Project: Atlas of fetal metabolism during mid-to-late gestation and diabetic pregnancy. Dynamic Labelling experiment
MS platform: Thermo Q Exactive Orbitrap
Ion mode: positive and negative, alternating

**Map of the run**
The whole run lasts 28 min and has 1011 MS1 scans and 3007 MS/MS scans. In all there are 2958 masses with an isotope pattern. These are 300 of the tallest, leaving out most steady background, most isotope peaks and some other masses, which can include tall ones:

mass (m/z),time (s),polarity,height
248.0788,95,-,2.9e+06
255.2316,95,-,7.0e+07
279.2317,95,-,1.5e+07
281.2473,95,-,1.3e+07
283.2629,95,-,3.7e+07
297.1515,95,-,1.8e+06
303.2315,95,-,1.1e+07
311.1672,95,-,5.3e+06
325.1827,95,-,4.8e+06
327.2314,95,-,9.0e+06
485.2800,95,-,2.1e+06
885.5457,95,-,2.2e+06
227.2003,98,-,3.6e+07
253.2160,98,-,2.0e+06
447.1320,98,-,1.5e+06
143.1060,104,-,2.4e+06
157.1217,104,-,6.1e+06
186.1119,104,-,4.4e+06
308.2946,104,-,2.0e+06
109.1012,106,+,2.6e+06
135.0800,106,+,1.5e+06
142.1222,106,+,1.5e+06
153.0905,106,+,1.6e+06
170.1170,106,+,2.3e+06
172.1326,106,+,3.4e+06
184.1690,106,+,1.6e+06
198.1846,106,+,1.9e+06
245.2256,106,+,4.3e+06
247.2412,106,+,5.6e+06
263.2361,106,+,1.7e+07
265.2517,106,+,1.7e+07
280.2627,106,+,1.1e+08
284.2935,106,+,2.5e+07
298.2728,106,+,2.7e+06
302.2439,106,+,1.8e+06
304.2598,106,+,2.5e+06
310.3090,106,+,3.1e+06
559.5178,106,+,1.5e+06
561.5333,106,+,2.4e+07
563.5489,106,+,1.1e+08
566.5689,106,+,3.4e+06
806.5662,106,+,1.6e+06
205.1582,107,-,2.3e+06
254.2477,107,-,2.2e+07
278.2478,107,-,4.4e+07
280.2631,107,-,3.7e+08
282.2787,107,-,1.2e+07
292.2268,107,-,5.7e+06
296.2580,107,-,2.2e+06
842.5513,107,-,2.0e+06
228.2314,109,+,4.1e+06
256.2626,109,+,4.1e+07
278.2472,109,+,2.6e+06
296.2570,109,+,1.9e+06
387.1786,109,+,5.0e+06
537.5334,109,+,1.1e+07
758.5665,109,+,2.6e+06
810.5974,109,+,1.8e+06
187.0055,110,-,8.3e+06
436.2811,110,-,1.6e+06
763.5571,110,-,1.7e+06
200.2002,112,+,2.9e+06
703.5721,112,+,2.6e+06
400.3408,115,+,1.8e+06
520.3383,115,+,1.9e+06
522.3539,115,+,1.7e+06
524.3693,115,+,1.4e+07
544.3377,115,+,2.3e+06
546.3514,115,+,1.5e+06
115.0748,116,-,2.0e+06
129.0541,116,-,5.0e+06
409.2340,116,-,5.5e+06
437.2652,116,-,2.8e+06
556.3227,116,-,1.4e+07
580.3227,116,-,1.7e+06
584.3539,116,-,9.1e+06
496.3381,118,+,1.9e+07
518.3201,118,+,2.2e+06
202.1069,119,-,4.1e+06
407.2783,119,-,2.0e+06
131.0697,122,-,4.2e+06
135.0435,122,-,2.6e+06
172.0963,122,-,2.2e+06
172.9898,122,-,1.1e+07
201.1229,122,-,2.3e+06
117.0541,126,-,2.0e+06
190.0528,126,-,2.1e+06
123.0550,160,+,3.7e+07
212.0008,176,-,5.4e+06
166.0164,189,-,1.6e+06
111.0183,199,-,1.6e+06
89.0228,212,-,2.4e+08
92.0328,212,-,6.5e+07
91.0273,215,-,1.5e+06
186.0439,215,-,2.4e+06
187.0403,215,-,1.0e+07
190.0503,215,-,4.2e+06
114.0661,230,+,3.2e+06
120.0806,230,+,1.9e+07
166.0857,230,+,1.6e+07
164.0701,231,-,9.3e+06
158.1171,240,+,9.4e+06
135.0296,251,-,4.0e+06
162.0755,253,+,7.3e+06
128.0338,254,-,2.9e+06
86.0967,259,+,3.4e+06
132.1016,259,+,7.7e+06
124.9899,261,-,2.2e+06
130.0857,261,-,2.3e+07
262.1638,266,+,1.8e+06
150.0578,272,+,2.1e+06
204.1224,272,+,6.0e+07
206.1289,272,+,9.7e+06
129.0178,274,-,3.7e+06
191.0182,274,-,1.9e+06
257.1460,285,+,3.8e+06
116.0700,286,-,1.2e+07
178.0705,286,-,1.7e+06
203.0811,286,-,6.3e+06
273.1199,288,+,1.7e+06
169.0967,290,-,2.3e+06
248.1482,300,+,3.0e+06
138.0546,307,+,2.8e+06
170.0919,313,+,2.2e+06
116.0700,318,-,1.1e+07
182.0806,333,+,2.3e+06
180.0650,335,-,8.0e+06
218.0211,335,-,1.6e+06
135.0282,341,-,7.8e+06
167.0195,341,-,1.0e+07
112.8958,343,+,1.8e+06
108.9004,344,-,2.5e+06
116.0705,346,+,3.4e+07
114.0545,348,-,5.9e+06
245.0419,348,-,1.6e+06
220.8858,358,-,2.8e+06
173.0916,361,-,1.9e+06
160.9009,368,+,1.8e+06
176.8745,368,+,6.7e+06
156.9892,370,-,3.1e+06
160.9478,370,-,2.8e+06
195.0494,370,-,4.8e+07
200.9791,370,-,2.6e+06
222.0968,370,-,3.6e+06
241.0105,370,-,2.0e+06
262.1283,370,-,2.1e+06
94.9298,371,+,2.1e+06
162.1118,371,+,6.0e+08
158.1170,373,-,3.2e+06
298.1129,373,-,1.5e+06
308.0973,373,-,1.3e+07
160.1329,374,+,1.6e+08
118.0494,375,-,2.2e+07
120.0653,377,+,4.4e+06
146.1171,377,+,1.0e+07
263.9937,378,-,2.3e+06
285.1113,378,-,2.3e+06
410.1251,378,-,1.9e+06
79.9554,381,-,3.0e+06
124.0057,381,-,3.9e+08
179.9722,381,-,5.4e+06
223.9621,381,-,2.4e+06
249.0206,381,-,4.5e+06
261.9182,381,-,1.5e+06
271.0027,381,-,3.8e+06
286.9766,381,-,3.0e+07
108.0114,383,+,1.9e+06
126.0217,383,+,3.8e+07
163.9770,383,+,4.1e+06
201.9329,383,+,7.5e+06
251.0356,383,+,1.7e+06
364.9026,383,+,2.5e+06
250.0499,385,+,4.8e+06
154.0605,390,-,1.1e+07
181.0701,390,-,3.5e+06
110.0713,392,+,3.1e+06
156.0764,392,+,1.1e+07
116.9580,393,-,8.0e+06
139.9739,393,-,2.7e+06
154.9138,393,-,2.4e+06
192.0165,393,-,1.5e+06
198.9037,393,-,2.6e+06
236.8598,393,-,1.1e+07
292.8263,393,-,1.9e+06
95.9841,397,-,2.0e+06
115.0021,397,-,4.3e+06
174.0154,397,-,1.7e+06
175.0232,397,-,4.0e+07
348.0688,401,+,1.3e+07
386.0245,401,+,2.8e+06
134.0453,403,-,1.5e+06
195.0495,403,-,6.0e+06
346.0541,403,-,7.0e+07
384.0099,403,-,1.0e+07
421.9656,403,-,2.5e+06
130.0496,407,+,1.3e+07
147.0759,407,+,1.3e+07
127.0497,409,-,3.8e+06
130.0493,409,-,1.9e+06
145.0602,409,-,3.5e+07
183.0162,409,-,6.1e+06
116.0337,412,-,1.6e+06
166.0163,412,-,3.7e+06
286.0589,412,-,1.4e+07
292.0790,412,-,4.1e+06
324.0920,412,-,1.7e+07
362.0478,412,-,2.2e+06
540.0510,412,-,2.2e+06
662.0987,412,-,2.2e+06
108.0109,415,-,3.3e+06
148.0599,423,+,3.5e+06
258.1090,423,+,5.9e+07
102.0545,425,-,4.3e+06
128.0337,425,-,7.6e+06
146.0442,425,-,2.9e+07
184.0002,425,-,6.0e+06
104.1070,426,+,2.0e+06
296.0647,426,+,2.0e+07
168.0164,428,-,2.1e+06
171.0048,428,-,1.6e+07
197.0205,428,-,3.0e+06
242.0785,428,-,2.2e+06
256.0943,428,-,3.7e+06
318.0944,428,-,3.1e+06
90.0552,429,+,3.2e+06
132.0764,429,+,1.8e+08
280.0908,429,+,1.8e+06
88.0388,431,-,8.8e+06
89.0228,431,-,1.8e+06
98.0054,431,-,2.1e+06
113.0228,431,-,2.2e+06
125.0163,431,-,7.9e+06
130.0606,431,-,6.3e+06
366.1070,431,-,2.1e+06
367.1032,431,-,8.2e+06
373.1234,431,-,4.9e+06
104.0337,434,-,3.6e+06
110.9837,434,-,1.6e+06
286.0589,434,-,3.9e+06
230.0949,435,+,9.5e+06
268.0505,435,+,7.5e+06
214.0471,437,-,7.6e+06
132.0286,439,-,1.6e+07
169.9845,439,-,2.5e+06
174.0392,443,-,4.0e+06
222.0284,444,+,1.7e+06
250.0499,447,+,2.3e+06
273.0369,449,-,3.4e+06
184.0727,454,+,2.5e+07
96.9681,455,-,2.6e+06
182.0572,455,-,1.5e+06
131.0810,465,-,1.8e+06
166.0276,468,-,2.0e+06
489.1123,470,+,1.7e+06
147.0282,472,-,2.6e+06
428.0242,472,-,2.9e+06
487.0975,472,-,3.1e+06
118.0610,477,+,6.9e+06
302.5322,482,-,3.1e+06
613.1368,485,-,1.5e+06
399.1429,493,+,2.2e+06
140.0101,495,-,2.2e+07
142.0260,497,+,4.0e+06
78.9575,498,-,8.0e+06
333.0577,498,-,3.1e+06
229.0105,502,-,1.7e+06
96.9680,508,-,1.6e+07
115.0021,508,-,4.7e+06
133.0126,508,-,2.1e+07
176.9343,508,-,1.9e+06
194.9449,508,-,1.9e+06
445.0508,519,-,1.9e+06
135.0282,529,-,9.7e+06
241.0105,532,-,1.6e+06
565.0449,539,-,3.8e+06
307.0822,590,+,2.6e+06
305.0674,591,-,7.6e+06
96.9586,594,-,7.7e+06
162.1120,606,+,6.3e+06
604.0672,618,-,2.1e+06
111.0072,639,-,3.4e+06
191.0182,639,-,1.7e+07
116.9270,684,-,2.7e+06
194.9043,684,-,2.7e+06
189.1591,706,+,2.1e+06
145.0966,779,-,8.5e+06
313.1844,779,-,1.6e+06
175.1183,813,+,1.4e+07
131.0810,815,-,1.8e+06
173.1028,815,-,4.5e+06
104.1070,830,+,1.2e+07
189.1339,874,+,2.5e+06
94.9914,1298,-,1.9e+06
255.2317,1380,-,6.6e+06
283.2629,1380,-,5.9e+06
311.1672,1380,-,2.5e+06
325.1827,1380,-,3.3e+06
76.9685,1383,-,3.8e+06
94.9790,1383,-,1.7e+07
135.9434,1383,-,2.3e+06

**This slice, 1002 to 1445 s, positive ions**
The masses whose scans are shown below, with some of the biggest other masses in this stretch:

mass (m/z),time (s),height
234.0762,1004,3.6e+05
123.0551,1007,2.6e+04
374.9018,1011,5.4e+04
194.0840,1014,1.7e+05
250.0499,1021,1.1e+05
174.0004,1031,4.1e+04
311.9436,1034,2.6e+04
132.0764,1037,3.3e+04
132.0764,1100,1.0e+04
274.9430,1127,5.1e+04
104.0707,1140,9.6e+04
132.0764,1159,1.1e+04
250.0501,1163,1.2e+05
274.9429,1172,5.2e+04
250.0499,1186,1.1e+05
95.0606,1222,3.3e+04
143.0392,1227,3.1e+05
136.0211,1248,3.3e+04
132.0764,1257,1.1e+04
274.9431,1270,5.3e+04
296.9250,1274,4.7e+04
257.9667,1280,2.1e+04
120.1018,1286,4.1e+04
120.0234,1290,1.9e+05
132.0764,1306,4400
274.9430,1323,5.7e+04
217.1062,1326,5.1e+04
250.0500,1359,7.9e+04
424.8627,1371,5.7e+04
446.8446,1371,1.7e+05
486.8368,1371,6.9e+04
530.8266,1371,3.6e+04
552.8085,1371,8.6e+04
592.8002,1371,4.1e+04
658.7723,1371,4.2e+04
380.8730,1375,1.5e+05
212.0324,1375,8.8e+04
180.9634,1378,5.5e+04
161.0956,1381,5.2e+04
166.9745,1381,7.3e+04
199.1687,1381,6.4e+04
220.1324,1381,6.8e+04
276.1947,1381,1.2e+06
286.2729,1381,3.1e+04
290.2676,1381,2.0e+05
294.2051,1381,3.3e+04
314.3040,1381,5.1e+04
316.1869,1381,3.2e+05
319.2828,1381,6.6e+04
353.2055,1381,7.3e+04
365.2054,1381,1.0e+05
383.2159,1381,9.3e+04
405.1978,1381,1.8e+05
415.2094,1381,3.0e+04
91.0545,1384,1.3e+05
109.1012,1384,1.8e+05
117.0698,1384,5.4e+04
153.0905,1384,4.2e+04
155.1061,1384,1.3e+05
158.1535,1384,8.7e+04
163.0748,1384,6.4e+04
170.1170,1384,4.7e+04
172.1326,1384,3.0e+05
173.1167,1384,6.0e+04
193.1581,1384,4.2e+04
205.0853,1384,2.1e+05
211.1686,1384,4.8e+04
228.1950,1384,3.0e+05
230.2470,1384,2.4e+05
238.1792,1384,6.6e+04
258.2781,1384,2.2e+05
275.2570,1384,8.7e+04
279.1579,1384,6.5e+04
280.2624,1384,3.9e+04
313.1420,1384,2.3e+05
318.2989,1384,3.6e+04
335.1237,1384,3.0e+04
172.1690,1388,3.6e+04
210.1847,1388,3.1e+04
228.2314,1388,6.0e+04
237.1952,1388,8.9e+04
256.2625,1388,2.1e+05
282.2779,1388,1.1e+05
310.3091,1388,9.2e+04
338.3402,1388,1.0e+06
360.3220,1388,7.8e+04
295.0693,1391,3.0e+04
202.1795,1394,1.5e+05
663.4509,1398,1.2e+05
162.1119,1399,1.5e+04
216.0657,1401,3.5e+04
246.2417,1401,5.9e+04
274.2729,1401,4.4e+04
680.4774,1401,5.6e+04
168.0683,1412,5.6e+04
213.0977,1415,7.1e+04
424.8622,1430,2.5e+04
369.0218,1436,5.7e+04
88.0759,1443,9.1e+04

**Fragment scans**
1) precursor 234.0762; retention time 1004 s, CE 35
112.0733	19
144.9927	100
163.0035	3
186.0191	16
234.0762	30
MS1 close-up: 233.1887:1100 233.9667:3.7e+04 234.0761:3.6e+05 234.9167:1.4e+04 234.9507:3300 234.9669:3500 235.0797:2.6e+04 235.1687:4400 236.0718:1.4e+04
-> Tentatively C[N+](C)(CCO)CCCS(=O)(=O)[O-] (C7H17NO4S, [M+Na]+). Confidence 0.53.
Possible structures for C7H17NO4S [M+Na]+ (probability):
  C[N+](C)(CCO)CCCS(=O)(=O)[O-] (53%)
  none of these (47%)

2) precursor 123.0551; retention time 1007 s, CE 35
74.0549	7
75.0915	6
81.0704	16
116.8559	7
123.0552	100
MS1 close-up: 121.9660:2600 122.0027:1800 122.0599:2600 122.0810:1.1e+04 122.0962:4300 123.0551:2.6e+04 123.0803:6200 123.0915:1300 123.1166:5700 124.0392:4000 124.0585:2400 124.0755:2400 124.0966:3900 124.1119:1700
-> Composition C6H7N2O+; not identified further. This scan alone may not settle the call.

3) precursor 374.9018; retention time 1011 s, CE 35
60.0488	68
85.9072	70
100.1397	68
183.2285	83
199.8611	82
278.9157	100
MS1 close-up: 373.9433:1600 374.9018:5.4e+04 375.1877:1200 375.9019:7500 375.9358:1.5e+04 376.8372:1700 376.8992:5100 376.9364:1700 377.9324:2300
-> Likely inorganic or metal-containing ion. This scan alone may not settle the call. Confidence 0.78.

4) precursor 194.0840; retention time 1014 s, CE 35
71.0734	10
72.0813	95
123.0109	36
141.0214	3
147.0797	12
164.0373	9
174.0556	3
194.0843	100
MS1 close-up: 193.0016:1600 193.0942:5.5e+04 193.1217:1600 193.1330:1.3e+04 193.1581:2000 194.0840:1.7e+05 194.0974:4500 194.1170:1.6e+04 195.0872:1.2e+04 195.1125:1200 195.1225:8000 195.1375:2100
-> Ion formula probably C7H16NO3S+. Confidence 0.77.

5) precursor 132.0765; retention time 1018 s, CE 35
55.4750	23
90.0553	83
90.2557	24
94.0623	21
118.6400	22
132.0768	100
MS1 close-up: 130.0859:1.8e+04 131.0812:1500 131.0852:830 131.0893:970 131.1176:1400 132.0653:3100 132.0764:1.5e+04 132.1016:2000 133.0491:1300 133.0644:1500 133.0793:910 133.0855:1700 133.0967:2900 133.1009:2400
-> Composition C4H10N3O2+; not identified further. This scan alone may not settle the call.

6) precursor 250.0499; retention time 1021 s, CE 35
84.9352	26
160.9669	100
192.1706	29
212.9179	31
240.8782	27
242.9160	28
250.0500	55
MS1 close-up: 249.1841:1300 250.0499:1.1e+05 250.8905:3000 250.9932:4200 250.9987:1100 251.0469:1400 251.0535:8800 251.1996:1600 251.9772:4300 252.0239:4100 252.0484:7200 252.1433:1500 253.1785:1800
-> Composition C7H17KNO4S+; not identified further. This ion alone may not settle the call.

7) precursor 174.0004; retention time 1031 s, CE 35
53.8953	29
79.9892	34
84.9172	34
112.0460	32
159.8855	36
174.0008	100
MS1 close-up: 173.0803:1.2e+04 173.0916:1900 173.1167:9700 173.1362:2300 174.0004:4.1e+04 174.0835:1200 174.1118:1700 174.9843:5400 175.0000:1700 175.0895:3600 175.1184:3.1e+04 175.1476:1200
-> Likely inorganic or metal-containing ion. Confidence 0.65.

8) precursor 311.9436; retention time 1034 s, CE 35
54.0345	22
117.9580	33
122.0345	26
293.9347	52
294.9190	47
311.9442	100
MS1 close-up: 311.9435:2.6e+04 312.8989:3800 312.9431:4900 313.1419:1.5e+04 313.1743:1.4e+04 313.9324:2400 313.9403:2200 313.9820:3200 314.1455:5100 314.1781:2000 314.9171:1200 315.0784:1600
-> Likely inorganic or metal-containing ion. Confidence 0.65.

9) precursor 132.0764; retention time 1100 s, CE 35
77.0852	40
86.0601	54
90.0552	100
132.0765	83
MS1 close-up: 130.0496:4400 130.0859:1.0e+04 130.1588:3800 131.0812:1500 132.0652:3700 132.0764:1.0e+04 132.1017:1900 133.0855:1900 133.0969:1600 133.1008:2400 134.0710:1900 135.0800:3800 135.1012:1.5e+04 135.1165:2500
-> Ion C4H10N3O2+, likely [M+H]+ of C4H9N3O2; structure open. Confidence 0.78.
Possible structures for C4H9N3O2 [M+H]+ (probability):
  Creatine, CN(CC(=O)O)C(=N)N (38%)
  2-carbamimidamidopropanoic acid, CC(NC(=N)N)C(=O)O (7%)
  3-(hydrazinylmethylideneamino)propanoic acid, NN=CNCCC(=O)O (4%)
  none of these (51%)

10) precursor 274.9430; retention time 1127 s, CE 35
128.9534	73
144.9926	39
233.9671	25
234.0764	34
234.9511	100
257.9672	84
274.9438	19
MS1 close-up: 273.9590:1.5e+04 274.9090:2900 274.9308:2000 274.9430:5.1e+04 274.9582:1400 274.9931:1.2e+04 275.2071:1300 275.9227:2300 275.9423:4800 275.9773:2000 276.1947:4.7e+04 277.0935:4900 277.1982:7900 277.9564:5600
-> Likely inorganic or metal-containing ion. Confidence 0.80.

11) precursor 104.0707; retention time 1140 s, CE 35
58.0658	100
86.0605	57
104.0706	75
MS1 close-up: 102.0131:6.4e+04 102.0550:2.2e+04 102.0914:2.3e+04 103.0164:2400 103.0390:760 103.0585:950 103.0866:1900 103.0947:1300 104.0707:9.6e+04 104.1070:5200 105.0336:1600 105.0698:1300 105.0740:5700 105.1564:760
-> Precursor loses H2O to 86.0605, CH2O2 to 58.0658. Fragments: 86.0605 C4H8NO+, 58.0658 C3H8N+. Tentatively 3-aminoisobutanoic acid, CC(CN)C(=O)O or a related isomer (C4H9NO2, [M+H]+). Confidence 0.58.
Possible structures for C4H9NO2 [M+H]+ (probability):
  3-aminoisobutanoic acid, CC(CN)C(=O)O (50%)
  none of these (50%)

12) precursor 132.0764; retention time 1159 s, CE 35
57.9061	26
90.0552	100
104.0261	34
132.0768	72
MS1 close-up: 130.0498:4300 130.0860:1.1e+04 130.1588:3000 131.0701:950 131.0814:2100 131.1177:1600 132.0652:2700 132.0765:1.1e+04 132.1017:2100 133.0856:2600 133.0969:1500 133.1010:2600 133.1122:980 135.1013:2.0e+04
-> Ion C4H10N3O2+, likely [M+H]+ of C4H9N3O2; structure open. Confidence 0.77.
Possible structures for C4H9N3O2 [M+H]+ (probability):
  Creatine, CN(CC(=O)O)C(=N)N (36%)
  2-carbamimidamidopropanoic acid, CC(NC(=N)N)C(=O)O (7%)
  none of these (57%)

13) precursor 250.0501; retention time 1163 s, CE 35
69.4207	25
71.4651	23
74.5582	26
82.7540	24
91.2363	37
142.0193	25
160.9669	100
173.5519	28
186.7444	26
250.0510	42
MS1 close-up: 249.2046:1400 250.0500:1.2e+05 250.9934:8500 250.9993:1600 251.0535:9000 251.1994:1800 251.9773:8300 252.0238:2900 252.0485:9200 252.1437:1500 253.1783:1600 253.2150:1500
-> Composition C7H17KNO4S+; not identified further. This ion alone may not settle the call. Much of the strong signal is not assigned to this ion.

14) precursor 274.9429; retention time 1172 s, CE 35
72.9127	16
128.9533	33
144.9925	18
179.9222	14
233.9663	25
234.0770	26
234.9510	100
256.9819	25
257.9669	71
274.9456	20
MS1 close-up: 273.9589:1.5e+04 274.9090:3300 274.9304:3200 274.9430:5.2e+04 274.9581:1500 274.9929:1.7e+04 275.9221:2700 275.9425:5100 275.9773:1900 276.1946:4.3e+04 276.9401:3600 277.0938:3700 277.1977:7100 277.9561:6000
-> Likely inorganic or metal-containing ion. Confidence 0.80.

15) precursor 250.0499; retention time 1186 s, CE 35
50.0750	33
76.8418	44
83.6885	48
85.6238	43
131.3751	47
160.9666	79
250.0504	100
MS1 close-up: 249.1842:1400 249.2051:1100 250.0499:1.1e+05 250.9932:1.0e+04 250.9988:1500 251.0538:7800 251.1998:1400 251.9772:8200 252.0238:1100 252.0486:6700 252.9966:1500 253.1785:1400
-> Composition C7H17KNO4S+; not identified further. This ion alone may not settle the call. Much of the strong signal is not assigned to this ion.

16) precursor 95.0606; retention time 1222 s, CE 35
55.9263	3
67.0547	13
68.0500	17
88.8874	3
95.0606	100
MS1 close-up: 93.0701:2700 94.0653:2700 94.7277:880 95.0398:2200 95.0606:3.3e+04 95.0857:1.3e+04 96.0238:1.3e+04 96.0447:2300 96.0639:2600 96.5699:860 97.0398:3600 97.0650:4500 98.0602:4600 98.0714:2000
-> Precursor loses HCN to 68.0500. Composition C5H7N2+; not identified further. This scan alone may not settle the call.

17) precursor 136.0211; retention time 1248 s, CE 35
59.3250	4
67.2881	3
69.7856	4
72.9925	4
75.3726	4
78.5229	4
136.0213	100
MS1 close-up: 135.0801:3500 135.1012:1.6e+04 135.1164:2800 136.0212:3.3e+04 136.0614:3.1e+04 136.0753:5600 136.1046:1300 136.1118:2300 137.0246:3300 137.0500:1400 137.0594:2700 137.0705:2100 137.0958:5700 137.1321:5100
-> Ion formula probably C7H6NS+. This scan alone may not settle the call. The spectrum may be mixed.

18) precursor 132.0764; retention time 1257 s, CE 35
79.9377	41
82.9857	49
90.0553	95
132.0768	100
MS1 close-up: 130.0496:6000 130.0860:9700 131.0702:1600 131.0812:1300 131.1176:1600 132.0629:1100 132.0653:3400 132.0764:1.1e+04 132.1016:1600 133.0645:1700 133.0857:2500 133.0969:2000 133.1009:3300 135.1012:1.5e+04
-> Ion C4H10N3O2+, likely [M+H]+ of C4H9N3O2; structure open. Confidence 0.76.
Possible structures for C4H9N3O2 [M+H]+ (probability):
  Creatine, CN(CC(=O)O)C(=N)N (32%)
  2-carbamimidamidopropanoic acid, CC(NC(=N)N)C(=O)O (5%)
  none of these (63%)

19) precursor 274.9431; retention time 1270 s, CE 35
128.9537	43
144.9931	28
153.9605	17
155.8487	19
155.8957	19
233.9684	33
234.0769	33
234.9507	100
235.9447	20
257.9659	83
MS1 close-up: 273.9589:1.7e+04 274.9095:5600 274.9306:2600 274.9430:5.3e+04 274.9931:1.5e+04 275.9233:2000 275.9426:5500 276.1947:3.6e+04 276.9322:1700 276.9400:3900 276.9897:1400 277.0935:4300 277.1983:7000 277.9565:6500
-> Likely inorganic or metal-containing ion. Confidence 0.80.

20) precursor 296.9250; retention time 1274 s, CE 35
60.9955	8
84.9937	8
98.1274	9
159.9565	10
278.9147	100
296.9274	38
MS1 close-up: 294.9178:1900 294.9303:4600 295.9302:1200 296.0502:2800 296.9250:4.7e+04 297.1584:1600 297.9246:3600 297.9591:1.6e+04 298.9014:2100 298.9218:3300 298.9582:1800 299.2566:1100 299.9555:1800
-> Likely inorganic or metal-containing ion. Confidence 0.65.

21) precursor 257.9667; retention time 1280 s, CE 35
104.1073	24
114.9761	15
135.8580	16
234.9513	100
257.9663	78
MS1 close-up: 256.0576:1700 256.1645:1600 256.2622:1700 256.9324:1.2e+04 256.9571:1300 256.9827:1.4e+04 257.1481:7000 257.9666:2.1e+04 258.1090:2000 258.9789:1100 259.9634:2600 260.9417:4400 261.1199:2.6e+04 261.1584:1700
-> Likely inorganic or metal-containing ion. Confidence 0.65.

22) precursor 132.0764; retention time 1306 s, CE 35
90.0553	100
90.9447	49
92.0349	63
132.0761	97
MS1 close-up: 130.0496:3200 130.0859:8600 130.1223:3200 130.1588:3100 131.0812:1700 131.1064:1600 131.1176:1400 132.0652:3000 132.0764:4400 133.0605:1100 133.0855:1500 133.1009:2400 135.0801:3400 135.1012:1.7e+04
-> Ion C4H10N3O2+, likely [M+H]+ of C4H9N3O2; structure open.

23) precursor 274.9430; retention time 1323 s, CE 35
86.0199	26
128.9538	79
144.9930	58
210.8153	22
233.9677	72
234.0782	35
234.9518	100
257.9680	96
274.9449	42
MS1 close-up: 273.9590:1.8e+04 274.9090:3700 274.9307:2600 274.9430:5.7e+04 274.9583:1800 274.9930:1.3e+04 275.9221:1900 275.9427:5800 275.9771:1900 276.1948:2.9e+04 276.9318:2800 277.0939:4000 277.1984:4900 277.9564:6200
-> Likely inorganic or metal-containing ion. Confidence 0.80.

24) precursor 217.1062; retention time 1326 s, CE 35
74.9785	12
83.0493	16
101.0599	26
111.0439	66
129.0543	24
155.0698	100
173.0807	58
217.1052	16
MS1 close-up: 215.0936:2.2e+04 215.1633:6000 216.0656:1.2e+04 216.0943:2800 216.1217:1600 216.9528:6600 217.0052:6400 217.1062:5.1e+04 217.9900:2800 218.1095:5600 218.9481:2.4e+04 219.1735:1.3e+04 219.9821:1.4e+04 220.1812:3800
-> Fragments: 173.0807 C8H13O4+, 155.0698 C8H11O3+, 129.0543 C6H9O3+, 111.0439 C6H7O2+, 101.0599 C5H9O2+, 83.0493 C5H7O+. Ion C10H17O5+, likely [M+H]+ of C10H16O5; structure open. Confidence 0.80.

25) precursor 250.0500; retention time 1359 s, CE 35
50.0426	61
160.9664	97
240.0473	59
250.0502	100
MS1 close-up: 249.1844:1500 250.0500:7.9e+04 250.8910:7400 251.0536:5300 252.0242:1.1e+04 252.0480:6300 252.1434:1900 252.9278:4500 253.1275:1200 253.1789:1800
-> Composition C7H17KNO4S+; not identified further. This ion alone may not settle the call.

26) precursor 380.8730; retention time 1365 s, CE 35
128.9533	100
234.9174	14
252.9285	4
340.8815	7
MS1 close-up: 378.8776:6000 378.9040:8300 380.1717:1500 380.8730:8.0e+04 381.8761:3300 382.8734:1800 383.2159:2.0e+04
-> Likely inorganic or metal-containing ion. Confidence 0.80.

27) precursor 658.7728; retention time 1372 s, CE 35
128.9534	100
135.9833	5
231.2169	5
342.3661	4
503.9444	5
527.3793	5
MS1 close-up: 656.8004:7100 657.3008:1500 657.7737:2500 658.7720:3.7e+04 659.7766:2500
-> Likely inorganic or metal-containing ion. Confidence 0.65.

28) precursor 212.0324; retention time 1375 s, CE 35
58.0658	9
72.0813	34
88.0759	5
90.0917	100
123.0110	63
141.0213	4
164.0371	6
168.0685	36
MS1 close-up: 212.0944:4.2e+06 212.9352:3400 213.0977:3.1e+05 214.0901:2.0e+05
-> Small ions: 72.0813 C4H10N+, 58.0658 C3H8N+. The spectrum may be mixed.

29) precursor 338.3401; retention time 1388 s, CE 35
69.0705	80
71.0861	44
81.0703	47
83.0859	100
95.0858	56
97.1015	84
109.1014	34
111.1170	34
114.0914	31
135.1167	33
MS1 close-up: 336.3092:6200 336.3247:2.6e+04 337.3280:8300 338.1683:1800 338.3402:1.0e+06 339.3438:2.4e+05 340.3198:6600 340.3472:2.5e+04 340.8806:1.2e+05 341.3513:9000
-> Assigned product ions: 97.1015 C7H13+, 83.0859 C6H11+, 69.0705 C5H9+. Ion C22H44NO+, likely [M+H]+ of C22H43NO; structure open. Confidence 0.94.

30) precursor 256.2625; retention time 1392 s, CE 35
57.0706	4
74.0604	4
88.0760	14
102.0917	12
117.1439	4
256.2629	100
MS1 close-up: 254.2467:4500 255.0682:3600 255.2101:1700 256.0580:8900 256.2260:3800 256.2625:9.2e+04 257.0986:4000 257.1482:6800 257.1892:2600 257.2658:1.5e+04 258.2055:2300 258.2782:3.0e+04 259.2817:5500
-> Fragment formulas: 102.0917 C5H12NO+, 88.0760 C4H10NO+. [M+H]+ of C16H33NO; probably Palmitamide, CCCCCCCCCCCCCCCC(N)=O or a near isomer. Confidence 0.84.
Possible structures for C16H33NO [M+H]+ (probability):
  Palmitamide, CCCCCCCCCCCCCCCC(N)=O (44%)
  none of these (56%)

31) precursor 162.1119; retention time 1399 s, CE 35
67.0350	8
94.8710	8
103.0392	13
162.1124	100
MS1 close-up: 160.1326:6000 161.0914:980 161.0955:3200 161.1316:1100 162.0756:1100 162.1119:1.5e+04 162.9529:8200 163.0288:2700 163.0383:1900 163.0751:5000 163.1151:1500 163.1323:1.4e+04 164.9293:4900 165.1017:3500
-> Precursor loses C3H9N to 103.0392. Composition C7H16NO3+; not identified further.

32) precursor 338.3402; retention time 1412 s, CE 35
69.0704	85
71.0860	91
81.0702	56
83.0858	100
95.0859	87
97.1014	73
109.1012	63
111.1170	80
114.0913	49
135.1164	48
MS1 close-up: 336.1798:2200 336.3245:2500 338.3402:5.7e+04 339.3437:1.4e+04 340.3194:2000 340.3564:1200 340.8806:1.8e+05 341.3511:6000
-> Assigned ions: 111.1170 C8H15+, 97.1014 C7H13+, 95.0859 C7H11+, 83.0858 C6H11+, 71.0860 C5H11+, 69.0704 C5H9+. Probably FA 22:1 amide, C22H43NO, as [M+H]+. Confidence 0.89.

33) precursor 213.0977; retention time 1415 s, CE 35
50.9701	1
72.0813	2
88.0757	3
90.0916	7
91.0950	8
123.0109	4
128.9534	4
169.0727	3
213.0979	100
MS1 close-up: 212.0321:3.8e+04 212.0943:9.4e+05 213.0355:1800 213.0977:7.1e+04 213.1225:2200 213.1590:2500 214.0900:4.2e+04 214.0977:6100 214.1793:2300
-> Composition C7H18NO4S+; not identified further. What was isolated is the M+1 isotope of that ion. Confidence 0.98.

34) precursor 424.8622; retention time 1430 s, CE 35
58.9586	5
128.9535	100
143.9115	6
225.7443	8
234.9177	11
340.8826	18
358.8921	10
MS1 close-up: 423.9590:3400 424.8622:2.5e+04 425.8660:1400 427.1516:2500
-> Likely inorganic or metal-containing ion. Confidence 0.80.

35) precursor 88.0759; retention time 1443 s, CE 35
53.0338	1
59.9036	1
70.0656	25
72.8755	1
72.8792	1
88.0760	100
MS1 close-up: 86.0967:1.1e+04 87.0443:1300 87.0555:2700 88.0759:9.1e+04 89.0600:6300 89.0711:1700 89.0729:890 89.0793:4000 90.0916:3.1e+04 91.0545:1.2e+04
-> Precursor loses H2O to 70.0656. Small ions: 70.0656 C4H8N+. Commonly read as 70.0656 (proline immonium), though other structures fit. Ranked ion formulas (unconfirmed): C4H10NO+ 0.64. If right, neutral C4H9NO, [M+H]+.

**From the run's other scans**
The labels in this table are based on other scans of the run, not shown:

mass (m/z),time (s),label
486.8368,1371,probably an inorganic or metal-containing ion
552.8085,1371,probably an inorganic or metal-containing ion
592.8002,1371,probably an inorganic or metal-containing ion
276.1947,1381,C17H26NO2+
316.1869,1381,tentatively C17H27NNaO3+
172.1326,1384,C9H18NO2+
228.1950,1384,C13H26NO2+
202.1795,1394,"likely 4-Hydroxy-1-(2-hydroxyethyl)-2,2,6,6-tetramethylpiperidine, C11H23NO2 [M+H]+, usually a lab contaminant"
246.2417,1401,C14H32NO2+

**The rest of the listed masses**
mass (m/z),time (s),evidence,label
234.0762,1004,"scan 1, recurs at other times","tentatively C[N+](C)(CCO)CCCS(=O)(=O)[O-], C7H17NO4S [M+Na]+, usually a lab contaminant (perhaps background, or a peak's tail)"
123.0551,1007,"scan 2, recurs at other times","probably C6H7N2O+ (perhaps background, or a peak's tail)"
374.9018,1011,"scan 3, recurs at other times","probably an inorganic or metal-containing ion (perhaps background, or a peak's tail)"
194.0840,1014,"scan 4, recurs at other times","tentatively C7H16NO3S+ (perhaps background, or a peak's tail)"
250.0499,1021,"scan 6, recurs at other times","probably C7H17KNO4S+ (perhaps background, or a peak's tail)"
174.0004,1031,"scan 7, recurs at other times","probably an inorganic or metal-containing ion (perhaps background, or a peak's tail)"
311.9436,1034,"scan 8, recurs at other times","probably an inorganic or metal-containing ion (perhaps background, or a peak's tail)"
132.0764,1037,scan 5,probably C4H10N3O2+
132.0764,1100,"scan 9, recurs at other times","probably C4H9N3O2 [M+H]+ (perhaps background, or a peak's tail)"
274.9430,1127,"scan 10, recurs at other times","probably an inorganic or metal-containing ion (perhaps background, or a peak's tail)"
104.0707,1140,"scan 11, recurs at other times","tentatively 3-aminoisobutanoic acid or an isomer, C4H9NO2 [M+H]+ (perhaps background, or a peak's tail)"
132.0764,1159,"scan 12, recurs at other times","probably C4H9N3O2 [M+H]+ (perhaps background, or a peak's tail)"
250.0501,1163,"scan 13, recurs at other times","probably C7H17KNO4S+ (the spectrum may be mixed) (perhaps background, or a peak's tail)"
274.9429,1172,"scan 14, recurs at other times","probably an inorganic or metal-containing ion (perhaps background, or a peak's tail)"
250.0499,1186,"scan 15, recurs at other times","probably C7H17KNO4S+ (the spectrum may be mixed) (perhaps background, or a peak's tail)"
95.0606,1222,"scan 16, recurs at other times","probably C5H7N2+ (perhaps background, or a peak's tail)"
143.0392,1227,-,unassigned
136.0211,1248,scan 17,tentatively C7H6NS+ (the spectrum may be mixed)
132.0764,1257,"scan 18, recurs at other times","probably C4H9N3O2 [M+H]+ (perhaps background, or a peak's tail)"
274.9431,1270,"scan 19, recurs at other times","probably an inorganic or metal-containing ion (perhaps background, or a peak's tail)"
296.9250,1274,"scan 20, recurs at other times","probably an inorganic or metal-containing ion (perhaps background, or a peak's tail)"
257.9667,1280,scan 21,probably an inorganic or metal-containing ion
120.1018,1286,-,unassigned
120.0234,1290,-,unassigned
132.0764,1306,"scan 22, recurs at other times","probably C4H9N3O2 [M+H]+ (perhaps background, or a peak's tail)"
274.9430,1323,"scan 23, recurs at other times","probably an inorganic or metal-containing ion (perhaps background, or a peak's tail)"
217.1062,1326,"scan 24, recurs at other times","probably C10H16O5 [M+H]+ (perhaps background, or a peak's tail)"
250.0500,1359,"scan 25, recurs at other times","probably C7H17KNO4S+ (perhaps background, or a peak's tail)"
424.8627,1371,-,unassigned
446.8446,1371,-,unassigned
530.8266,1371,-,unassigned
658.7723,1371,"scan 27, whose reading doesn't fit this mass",unassigned
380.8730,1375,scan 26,probably an inorganic or metal-containing ion
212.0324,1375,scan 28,unassigned
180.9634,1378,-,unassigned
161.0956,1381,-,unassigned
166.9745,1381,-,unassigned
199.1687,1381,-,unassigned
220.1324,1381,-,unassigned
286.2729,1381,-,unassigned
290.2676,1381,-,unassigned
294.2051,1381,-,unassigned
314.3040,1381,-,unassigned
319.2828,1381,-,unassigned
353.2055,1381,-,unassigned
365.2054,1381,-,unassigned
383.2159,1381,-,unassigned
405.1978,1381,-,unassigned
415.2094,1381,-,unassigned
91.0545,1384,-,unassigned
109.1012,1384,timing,"probably an in-source fragment of the molecule that gives 338.3402 (likely FA 22:1 amide), usually a lab contaminant"
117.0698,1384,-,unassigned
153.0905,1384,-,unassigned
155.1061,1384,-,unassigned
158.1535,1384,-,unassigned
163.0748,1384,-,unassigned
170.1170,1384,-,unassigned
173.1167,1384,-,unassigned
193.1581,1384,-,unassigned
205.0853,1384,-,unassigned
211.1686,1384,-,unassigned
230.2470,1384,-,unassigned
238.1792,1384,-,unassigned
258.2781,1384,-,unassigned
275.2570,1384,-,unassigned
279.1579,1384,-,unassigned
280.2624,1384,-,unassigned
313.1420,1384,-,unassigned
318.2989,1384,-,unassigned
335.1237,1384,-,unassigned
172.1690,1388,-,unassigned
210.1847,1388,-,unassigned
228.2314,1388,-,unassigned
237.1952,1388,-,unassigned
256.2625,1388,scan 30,"likely Palmitamide or an isomer, C16H33NO [M+H]+, usually a lab contaminant"
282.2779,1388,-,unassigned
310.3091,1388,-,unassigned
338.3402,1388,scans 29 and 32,"likely FA 22:1 amide, C22H43NO [M+H]+, usually a lab contaminant"
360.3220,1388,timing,"probably [M+Na]+ of the molecule that gives 338.3402 (likely FA 22:1 amide), usually a lab contaminant"
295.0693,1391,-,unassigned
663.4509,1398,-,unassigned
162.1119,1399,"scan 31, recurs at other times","probably C7H16NO3+ (perhaps background, or a peak's tail)"
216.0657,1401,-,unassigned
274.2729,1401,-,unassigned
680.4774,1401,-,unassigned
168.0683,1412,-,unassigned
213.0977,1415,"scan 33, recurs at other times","perhaps an isotope peak of C7H18NO4S+ (perhaps background, or a peak's tail)"
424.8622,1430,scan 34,probably an inorganic or metal-containing ion
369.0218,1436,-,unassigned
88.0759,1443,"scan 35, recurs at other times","unassigned (perhaps background, or a peak's tail)"

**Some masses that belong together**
- At 1388 s, 3 masses probably come from one molecule, likely FA 22:1 amide (C22H43NO), usually a lab contaminant: 338.3402 [M+H]+, 360.3220 [M+Na]+ and 109.1012 fragment.